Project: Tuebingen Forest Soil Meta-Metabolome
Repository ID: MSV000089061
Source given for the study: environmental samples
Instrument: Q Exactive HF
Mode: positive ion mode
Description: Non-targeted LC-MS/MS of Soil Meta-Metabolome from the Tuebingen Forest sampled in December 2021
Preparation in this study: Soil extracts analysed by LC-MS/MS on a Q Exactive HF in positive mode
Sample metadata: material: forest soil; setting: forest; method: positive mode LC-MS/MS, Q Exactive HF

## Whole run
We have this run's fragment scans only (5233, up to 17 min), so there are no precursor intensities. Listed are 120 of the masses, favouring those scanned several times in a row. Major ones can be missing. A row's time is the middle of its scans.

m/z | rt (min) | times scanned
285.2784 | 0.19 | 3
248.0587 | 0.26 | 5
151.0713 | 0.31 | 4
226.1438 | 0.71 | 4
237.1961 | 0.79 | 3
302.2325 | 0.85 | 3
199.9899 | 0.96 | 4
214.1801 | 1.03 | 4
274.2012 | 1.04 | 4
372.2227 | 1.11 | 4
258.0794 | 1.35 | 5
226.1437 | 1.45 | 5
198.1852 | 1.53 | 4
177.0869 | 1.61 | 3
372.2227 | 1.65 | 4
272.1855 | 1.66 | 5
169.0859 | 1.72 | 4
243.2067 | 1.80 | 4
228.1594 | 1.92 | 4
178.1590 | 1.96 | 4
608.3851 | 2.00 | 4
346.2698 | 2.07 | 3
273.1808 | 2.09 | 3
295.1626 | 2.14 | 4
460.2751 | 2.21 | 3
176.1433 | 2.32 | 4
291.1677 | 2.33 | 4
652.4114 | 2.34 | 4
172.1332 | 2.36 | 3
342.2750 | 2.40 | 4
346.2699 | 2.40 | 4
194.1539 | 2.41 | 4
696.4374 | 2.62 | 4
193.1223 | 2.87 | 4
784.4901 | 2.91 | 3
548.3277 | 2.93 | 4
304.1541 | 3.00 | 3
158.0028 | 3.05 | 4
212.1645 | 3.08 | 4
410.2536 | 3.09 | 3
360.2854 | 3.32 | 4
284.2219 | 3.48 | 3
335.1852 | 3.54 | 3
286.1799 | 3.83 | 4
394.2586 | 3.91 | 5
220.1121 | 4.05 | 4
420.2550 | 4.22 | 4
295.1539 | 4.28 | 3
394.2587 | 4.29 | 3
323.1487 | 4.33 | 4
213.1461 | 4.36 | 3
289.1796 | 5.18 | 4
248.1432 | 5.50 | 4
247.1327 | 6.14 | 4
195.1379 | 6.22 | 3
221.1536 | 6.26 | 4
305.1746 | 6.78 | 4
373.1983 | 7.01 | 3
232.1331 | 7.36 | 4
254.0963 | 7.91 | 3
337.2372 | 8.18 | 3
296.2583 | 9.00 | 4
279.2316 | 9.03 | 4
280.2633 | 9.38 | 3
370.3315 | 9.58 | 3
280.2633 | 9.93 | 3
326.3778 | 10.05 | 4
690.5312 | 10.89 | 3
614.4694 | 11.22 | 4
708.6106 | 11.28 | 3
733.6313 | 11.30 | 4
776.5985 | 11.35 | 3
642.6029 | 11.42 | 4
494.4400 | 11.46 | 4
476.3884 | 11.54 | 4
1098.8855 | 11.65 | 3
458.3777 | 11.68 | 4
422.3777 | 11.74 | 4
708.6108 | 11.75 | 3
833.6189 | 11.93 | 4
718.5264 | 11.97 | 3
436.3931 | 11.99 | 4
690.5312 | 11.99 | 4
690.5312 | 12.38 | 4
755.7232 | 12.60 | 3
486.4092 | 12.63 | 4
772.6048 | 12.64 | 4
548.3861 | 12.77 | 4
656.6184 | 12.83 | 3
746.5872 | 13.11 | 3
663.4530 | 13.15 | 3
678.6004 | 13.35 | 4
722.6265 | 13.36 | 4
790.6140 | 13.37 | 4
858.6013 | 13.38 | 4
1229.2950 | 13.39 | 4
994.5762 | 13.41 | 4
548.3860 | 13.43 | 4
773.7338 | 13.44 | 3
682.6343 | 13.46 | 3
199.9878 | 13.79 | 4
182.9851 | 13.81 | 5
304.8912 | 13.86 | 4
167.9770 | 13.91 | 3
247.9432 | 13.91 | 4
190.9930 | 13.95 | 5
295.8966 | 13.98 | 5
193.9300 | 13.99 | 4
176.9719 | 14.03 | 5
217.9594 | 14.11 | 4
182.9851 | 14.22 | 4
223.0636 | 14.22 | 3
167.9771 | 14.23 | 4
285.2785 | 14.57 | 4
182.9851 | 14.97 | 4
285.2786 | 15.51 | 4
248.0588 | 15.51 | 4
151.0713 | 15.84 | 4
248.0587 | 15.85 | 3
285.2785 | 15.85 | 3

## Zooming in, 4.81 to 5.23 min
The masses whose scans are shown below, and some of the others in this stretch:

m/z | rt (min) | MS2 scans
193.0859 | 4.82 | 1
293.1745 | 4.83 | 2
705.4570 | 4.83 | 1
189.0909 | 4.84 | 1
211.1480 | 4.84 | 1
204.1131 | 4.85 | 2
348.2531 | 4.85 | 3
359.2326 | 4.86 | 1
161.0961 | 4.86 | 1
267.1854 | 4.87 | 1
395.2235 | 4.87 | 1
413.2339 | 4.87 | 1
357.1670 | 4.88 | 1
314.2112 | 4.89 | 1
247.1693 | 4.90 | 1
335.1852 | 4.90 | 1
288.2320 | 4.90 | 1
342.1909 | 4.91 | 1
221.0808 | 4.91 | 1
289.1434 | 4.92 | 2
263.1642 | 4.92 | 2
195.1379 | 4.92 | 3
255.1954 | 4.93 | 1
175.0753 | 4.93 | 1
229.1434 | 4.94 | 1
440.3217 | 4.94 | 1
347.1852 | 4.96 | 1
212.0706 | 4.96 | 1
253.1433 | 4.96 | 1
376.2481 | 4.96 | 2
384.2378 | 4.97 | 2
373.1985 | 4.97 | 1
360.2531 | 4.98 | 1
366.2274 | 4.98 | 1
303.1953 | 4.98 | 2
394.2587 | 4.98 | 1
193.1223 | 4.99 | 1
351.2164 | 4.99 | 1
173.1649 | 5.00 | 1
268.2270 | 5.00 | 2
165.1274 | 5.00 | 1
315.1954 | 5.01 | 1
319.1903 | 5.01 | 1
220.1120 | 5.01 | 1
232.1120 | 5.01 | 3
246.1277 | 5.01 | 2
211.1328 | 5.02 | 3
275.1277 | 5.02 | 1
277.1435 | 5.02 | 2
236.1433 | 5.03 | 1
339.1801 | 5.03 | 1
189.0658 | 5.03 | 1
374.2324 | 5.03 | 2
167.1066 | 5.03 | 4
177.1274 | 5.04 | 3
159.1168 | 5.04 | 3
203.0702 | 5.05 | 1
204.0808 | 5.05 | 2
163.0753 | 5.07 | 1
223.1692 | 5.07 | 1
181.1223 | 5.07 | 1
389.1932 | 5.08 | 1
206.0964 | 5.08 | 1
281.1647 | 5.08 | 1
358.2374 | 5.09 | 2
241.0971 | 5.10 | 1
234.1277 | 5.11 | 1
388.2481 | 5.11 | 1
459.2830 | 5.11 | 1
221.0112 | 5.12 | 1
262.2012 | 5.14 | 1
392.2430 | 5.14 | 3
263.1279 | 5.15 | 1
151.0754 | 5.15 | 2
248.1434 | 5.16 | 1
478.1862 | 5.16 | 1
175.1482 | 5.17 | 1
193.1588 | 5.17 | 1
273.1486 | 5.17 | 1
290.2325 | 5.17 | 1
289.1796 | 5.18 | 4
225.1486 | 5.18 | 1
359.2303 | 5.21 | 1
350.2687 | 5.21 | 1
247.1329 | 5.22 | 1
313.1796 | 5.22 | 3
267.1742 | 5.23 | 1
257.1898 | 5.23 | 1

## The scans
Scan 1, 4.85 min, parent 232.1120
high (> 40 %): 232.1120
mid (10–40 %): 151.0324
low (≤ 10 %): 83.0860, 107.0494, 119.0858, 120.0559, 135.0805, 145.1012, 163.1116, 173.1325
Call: Fragments with one fitting formula: 83.0860 C6H11+.

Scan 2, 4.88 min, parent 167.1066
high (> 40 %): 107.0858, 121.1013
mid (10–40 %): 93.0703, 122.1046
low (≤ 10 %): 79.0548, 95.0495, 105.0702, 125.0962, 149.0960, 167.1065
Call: Ion formula C10H15O2+; adduct and structure open. A better scan would help confirm this.
Peak assignments: 79.0548 C6H7+; 93.0703 C7H9+; 95.0495 C6H7O+; 105.0702 C8H9+; 107.0858 C8H11+; 125.0962 C8H13O+; 149.0960 C10H13O+; 167.1065 C10H15O2+ precursor

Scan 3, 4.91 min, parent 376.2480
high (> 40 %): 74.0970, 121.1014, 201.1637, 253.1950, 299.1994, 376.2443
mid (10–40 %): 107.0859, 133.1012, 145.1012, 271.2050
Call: Ion formula C22H34NO4+; adduct and structure open.
Peak assignments: 74.0970 C4H12N+; 107.0859 C8H11+; 201.1637 C15H21+; 253.1950 C19H25+; 376.2443 C22H34NO4+ precursor

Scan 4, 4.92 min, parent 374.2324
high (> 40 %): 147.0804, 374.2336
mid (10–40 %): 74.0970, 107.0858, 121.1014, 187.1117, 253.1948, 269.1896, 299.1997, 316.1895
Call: Likely formula C22H31NO4 ([M+H]+, ion C22H32NO4+).
Peak assignments: 74.0970 C4H12N+; 107.0858 C8H11+; 147.0804 C10H11O+; 187.1117 C13H15O+; 253.1948 C19H25+; 269.1896 C19H25O+; 374.2336 C22H32NO4+ precursor

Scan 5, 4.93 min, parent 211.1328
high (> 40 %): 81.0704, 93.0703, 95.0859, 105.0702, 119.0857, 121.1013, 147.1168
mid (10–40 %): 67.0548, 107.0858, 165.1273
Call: A weak lead: FA 12:2;O2, C12H20O4, [M+H-H2O]+.
Peak assignments: 67.0548 C5H7+; 81.0704 C6H9+; 93.0703 C7H9+; 95.0859 C7H11+; 105.0702 C8H9+; 107.0858 C8H11+; 119.0857 C9H11+; 165.1273 C11H17O+

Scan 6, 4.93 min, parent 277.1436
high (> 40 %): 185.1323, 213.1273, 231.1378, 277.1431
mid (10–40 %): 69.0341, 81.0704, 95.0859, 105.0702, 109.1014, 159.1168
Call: Ion formula C16H21O4+; adduct and structure open.
Peak assignments: 69.0341 C4H5O+; 81.0704 C6H9+; 95.0859 C7H11+; 105.0702 C8H9+; 109.1014 C8H13+; 185.1323 C14H17+; 213.1273 C15H17O+; 231.1378 C15H19O2+; 277.1431 C16H21O4+ precursor

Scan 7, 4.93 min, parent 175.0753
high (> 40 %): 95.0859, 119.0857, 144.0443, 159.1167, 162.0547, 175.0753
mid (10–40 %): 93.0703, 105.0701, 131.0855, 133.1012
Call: Tentative composition C11H11O2+.

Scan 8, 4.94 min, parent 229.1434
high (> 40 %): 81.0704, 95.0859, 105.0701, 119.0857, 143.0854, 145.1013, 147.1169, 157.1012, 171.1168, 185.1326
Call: Tentative composition C12H21O4+.
Peak assignments: 81.0704 C6H9+; 95.0859 C7H11+; 105.0701 C8H9+; 119.0857 C9H11+; 143.0854 C11H11+; 157.1012 C12H13+

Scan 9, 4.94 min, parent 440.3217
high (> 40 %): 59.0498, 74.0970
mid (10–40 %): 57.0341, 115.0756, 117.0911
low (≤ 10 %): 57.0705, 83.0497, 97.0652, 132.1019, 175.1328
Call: Tentative composition C21H46NO8+.
Peak assignments: 57.0341 C3H5O+; 57.0705 C4H9+; 59.0498 C3H7O+; 83.0497 C5H7O+; 97.0652 C6H9O+; 115.0756 C6H11O2+; 117.0911 C6H13O2+; 175.1328 C9H19O3+

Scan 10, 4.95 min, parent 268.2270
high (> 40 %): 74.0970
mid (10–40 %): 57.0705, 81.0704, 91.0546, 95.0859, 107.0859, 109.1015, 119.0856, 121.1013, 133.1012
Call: Tentative composition C16H30NO2+.
Peak assignments: 57.0705 C4H9+; 81.0704 C6H9+; 91.0546 C7H7+; 95.0859 C7H11+; 107.0859 C8H11+; 109.1015 C8H13+; 119.0856 C9H11+

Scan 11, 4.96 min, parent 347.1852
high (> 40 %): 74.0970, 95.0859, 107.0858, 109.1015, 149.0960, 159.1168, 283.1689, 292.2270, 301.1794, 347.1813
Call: Precursor loses CH2O2 to 301.1794, CH2O2 + H2O to 283.1689. Fragments with one fitting formula: 149.0960 C10H13O+, 109.1015 C8H13+, 107.0858 C8H11+, 95.0859 C7H11+, 74.0970 C4H12N+.

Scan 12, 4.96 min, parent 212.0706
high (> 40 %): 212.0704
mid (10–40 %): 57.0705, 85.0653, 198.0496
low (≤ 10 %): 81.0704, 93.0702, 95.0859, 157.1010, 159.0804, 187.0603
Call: Fragments with one fitting formula: 85.0653 C5H9O+, 81.0704 C6H9+.

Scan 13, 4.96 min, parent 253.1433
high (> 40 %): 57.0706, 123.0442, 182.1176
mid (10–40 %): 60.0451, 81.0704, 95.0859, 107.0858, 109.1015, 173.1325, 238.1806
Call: Likely formula C14H20O4 ([M+H]+, ion C14H21O4+).
Peak assignments: 57.0706 C4H9+; 81.0704 C6H9+; 95.0859 C7H11+; 107.0858 C8H11+; 109.1015 C8H13+; 123.0442 C7H7O2+; 173.1325 C13H17+

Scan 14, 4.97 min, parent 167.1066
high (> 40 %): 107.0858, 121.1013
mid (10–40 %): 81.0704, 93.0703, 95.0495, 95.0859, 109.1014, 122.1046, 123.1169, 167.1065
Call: Ion formula C10H15O2+; adduct and structure open.
Peak assignments: 81.0704 C6H9+; 93.0703 C7H9+; 95.0495 C6H7O+; 95.0859 C7H11+; 107.0858 C8H11+; 109.1014 C8H13+; 123.1169 C9H15+; 167.1065 C10H15O2+ precursor

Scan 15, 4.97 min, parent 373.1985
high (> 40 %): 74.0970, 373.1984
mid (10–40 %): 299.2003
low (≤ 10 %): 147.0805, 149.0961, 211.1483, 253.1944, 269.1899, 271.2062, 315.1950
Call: Likely formula C20H30O5 ([M+Na]+, ion C20H30NaO5+).

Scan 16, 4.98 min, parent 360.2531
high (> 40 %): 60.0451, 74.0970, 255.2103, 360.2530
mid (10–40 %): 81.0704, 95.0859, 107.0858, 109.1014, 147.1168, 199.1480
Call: Likely formula C22H33NO3 ([M+H]+, ion C22H34NO3+). Likely class: Prenol lipids.
Peak assignments: 60.0451 C2H6NO+; 74.0970 C4H12N+; 81.0704 C6H9+; 95.0859 C7H11+; 107.0858 C8H11+; 109.1014 C8H13+; 199.1480 C15H19+; 255.2103 C19H27+; 360.2530 C22H34NO3+ precursor

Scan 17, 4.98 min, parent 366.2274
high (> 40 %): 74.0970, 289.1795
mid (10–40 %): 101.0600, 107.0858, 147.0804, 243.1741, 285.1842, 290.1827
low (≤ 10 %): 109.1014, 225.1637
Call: Ion formula C20H32NO5+; adduct and structure open.
Peak assignments: 101.0600 C5H9O2+; 107.0858 C8H11+; 109.1014 C8H13+; 147.0804 C10H11O+; 225.1637 C17H21+; 243.1741 C17H23O+; 289.1795 C18H25O3+

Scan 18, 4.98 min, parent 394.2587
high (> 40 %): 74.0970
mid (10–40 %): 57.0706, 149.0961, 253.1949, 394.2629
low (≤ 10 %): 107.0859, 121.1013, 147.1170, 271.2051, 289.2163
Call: Ion formula C22H36NO5+; adduct and structure open. Likely class: Prenol lipids.
Peak assignments: 57.0706 C4H9+; 74.0970 C4H12N+; 107.0859 C8H11+; 149.0961 C10H13O+; 253.1949 C19H25+; 271.2051 C19H27O+; 289.2163 C19H29O2+; 394.2629 C22H36NO5+ precursor

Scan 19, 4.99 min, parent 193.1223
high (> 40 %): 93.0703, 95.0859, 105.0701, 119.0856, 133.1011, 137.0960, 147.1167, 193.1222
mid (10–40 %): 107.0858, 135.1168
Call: Ion formula C12H17O2+; adduct and structure open.
Peak assignments: 93.0703 C7H9+; 95.0859 C7H11+; 105.0701 C8H9+; 107.0858 C8H11+; 119.0856 C9H11+; 135.1168 C10H15+; 137.0960 C9H13O+; 193.1222 C12H17O2+ precursor

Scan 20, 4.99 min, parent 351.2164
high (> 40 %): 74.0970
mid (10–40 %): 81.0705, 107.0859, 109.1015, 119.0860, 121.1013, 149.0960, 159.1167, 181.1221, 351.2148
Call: Likely formula C20H30O5 ([M+H]+, ion C20H31O5+).
Peak assignments: 81.0705 C6H9+; 107.0859 C8H11+; 109.1015 C8H13+; 119.0860 C9H11+; 149.0960 C10H13O+; 181.1221 C11H17O2+; 351.2148 C20H31O5+ precursor

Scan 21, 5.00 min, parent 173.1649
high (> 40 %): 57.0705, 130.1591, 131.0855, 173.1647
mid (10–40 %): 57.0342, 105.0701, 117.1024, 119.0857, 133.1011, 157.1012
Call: Likely formula C9H20N2O ([M+H]+, ion C9H21N2O+).
Peak assignments: 57.0342 C3H5O+; 57.0705 C4H9+; 117.1024 C5H13N2O+; 130.1591 C8H20N+; 173.1647 C9H21N2O+ precursor

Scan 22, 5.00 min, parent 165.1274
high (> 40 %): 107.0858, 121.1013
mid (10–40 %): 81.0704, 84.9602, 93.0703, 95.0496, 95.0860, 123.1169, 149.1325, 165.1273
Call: Ion formula C11H17O+; adduct and structure open. Likely class: Organooxygen compounds.
Peak assignments: 81.0704 C6H9+; 93.0703 C7H9+; 95.0496 C6H7O+; 95.0860 C7H11+; 107.0858 C8H11+; 123.1169 C9H15+; 165.1273 C11H17O+ precursor

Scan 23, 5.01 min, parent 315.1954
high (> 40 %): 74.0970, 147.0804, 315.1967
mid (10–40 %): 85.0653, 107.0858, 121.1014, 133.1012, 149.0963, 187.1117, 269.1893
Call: Ion formula C20H27O3+; adduct and structure open.
Peak assignments: 85.0653 C5H9O+; 107.0858 C8H11+; 147.0804 C10H11O+; 149.0963 C10H13O+; 187.1117 C13H15O+; 315.1967 C20H27O3+ precursor

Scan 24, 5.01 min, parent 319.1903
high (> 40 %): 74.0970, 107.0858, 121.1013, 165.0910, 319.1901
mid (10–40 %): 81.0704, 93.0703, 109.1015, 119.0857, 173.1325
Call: Ion formula C19H27O4+; adduct and structure open.
Peak assignments: 81.0704 C6H9+; 93.0703 C7H9+; 107.0858 C8H11+; 109.1015 C8H13+; 119.0857 C9H11+; 165.0910 C10H13O2+; 173.1325 C13H17+; 319.1901 C19H27O4+ precursor

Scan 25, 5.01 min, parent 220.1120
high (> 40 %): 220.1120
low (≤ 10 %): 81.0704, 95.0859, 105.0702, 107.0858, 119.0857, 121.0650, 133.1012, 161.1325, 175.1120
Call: Tentative composition C16H14N+.

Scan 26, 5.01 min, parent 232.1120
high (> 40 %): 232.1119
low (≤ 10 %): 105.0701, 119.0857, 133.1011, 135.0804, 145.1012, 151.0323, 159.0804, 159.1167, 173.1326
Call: Unassigned.

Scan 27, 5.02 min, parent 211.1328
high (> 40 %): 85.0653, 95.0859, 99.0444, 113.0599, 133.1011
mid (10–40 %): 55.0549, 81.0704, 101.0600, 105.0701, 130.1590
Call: Ion formula C12H19O3+; adduct and structure open.
Peak assignments: 55.0549 C4H7+; 81.0704 C6H9+; 85.0653 C5H9O+; 95.0859 C7H11+; 99.0444 C5H7O2+; 101.0600 C5H9O2+; 105.0701 C8H9+; 113.0599 C6H9O2+

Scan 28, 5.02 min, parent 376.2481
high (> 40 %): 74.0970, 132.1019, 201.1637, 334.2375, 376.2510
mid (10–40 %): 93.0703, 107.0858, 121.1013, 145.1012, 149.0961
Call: Ion formula C22H34NO4+; adduct and structure open.
Peak assignments: 74.0970 C4H12N+; 93.0703 C7H9+; 107.0858 C8H11+; 132.1019 C6H14NO2+; 149.0961 C10H13O+; 201.1637 C15H21+; 334.2375 C20H32NO3+; 376.2510 C22H34NO4+ precursor

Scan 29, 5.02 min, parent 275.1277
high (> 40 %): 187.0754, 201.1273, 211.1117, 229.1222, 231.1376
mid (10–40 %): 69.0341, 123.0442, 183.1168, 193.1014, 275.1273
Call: Ion formula C16H19O4+; adduct and structure open.
Peak assignments: 69.0341 C4H5O+; 123.0442 C7H7O2+; 183.1168 C14H15+; 187.0754 C12H11O2+; 193.1014 C15H13+; 201.1273 C14H17O+; 211.1117 C15H15O+; 229.1222 C15H17O2+; 231.1376 C15H19O2+; 275.1273 C16H19O4+ precursor

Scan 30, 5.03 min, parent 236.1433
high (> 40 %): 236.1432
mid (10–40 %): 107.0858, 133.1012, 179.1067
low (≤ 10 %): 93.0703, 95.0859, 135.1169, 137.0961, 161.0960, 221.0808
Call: Tentative composition C17H18N+.

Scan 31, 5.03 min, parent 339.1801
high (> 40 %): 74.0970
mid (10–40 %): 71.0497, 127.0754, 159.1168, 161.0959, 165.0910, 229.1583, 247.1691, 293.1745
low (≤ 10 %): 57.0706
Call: Tentative composition C18H27O6+.
Peak assignments: 57.0706 C4H9+; 71.0497 C4H7O+; 127.0754 C7H11O2+; 161.0959 C11H13O+; 165.0910 C10H13O2+; 229.1583 C16H21O+; 247.1691 C16H23O2+; 293.1745 C17H25O4+

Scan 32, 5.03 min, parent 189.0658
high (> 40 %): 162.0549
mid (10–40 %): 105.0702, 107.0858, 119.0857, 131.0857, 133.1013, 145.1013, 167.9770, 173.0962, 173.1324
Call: Tentative composition C10H9N2O2+. Some main peaks are unassigned, so the spectrum may be mixed.

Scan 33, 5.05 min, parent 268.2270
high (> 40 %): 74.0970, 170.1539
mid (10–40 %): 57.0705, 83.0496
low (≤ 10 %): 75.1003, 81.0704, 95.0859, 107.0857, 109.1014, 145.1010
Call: Tentative composition C16H30NO2+.
Peak assignments: 57.0705 C4H9+; 81.0704 C6H9+; 83.0496 C5H7O+; 95.0859 C7H11+; 107.0857 C8H11+; 109.1014 C8H13+; 170.1539 C10H20NO+

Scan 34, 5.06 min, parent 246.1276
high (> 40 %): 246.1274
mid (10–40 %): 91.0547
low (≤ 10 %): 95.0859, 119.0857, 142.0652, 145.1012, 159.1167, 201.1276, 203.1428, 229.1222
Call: Tentative composition C18H16N+.

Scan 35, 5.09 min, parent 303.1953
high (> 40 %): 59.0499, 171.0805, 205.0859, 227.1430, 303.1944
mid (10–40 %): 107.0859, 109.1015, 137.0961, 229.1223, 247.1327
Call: Ion formula C19H27O3+; adduct and structure open.
Peak assignments: 59.0499 C3H7O+; 107.0859 C8H11+; 109.1015 C8H13+; 137.0961 C9H13O+; 171.0805 C12H11O+; 205.0859 C12H13O3+; 227.1430 C16H19O+; 229.1223 C15H17O2+; 247.1327 C15H19O3+; 303.1944 C19H27O3+ precursor

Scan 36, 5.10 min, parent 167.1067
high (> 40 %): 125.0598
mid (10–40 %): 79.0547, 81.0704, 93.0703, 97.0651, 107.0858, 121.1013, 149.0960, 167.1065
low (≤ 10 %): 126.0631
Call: Ion formula C10H15O2+; adduct and structure open.
Peak assignments: 79.0547 C6H7+; 81.0704 C6H9+; 93.0703 C7H9+; 97.0651 C6H9O+; 107.0858 C8H11+; 125.0598 C7H9O2+; 149.0960 C10H13O+; 167.1065 C10H15O2+ precursor

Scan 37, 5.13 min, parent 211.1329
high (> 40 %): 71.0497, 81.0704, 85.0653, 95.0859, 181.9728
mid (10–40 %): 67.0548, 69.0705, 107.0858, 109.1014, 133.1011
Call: Likely formula C12H18O3 ([M+H]+, ion C12H19O3+).
Peak assignments: 67.0548 C5H7+; 69.0705 C5H9+; 71.0497 C4H7O+; 81.0704 C6H9+; 85.0653 C5H9O+; 95.0859 C7H11+; 107.0858 C8H11+; 109.1014 C8H13+

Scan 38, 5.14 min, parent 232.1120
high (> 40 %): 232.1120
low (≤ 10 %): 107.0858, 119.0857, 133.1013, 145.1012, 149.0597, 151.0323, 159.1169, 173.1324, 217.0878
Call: Fragments with one fitting formula: 107.0858 C8H11+.

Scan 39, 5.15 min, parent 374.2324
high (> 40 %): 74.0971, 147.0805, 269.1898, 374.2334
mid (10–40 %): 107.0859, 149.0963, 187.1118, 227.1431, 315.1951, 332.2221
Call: Tentative composition C22H32NO4+.
Peak assignments: 74.0971 C4H12N+; 107.0859 C8H11+; 147.0805 C10H11O+; 149.0963 C10H13O+; 187.1118 C13H15O+; 227.1431 C16H19O+; 269.1898 C19H25O+; 315.1951 C20H27O3+; 332.2221 C20H30NO3+; 374.2334 C22H32NO4+ precursor

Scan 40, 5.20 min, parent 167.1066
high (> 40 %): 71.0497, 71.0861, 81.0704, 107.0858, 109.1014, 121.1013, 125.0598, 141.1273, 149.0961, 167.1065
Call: Likely formula C10H14O2 ([M+H]+, ion C10H15O2+).
Peak assignments: 71.0497 C4H7O+; 71.0861 C5H11+; 81.0704 C6H9+; 107.0858 C8H11+; 109.1014 C8H13+; 125.0598 C7H9O2+; 149.0961 C10H13O+; 167.1065 C10H15O2+ precursor

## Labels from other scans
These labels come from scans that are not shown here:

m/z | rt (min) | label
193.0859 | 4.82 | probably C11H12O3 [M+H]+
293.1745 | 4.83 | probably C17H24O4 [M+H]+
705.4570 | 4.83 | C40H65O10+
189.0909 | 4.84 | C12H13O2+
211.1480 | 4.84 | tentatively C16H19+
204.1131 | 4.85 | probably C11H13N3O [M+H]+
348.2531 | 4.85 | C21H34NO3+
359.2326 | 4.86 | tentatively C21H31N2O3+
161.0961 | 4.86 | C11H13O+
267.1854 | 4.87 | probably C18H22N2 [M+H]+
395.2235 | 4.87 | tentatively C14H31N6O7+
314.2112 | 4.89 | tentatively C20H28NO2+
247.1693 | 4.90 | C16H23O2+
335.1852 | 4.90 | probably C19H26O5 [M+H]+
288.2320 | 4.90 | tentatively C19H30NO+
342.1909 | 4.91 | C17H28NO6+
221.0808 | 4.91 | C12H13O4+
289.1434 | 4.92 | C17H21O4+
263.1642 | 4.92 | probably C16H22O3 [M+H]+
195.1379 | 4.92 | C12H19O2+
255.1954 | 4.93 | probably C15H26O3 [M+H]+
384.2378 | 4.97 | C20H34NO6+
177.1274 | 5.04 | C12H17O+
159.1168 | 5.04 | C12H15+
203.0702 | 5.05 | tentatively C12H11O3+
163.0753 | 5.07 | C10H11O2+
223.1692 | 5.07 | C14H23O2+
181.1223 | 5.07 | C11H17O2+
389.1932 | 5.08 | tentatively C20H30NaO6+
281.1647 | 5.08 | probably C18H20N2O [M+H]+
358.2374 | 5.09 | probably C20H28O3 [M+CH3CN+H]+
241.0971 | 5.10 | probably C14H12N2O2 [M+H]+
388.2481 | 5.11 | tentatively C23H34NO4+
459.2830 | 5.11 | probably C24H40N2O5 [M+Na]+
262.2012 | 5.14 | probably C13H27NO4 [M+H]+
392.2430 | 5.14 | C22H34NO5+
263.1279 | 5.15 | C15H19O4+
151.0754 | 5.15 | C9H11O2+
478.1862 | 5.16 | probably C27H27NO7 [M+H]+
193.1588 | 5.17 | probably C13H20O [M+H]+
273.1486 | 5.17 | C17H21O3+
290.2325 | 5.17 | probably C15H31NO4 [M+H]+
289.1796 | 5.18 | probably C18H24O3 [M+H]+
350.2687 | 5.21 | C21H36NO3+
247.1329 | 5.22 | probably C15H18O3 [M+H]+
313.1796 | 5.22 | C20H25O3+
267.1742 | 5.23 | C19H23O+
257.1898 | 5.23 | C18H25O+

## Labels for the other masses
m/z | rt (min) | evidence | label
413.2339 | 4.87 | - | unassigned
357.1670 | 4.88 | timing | probably [M+Na]+ of the molecule that gives 335.1852 (C19H26O5)
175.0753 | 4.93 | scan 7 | tentatively C11H11O2+
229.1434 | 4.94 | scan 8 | tentatively C12H21O4+
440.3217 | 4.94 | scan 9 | tentatively C21H46NO8+
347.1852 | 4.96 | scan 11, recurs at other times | unassigned (perhaps background, or a peak's tail)
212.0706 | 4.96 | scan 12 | unassigned
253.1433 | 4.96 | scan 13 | probably C14H20O4 [M+H]+
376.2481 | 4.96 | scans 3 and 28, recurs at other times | C22H34NO4+ (perhaps background, or a peak's tail)
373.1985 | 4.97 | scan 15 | probably C20H30O5 [M+Na]+
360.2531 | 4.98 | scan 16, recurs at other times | probably C22H33NO3 [M+H]+ (perhaps background, or a peak's tail)
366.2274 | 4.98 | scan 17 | C20H32NO5+
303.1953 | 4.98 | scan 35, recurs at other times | C19H27O3+ (perhaps background, or a peak's tail)
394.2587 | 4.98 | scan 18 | C22H36NO5+
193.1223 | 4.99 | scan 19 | C12H17O2+
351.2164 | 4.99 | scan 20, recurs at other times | probably C20H30O5 [M+H]+ (perhaps background, or a peak's tail)
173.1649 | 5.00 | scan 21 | probably C9H20N2O [M+H]+
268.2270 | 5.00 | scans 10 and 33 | tentatively C16H30NO2+
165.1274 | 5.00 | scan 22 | C11H17O+
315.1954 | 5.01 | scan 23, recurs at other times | C20H27O3+ (perhaps background, or a peak's tail)
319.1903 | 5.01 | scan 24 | C19H27O4+
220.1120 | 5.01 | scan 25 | tentatively C16H14N+
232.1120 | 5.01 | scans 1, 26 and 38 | unassigned
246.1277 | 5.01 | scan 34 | tentatively C18H16N+
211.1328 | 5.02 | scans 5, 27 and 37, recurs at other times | tentatively FA 12:2;O2, C12H20O4 [M+H-H2O]+ (perhaps background, or a peak's tail)
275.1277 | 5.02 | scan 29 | C16H19O4+
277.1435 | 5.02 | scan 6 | C16H21O4+
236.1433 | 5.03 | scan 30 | tentatively C17H18N+
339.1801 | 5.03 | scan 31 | tentatively C18H27O6+
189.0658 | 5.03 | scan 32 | tentatively C10H9N2O2+ (the spectrum may be mixed)
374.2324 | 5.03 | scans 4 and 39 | probably C22H31NO4 [M+H]+
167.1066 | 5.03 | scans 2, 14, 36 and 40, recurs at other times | probably C10H14O2 [M+H]+ (perhaps background, or a peak's tail)
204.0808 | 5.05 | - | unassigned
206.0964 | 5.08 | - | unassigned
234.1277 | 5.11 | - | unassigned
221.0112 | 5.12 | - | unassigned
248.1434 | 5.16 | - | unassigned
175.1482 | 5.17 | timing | probably [M+H-H2O]+ of the molecule that gives 193.1588 (C13H20O)
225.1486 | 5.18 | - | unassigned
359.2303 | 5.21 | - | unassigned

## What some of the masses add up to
- At 4.90 min, 2 masses probably come from one molecule, C19H26O5: 335.1852 [M+H]+ and 357.1670 [M+Na]+.
- At 5.17 min, 2 masses probably come from one molecule, C13H20O: 193.1588 [M+H]+ and 175.1482 [M+H-H2O]+.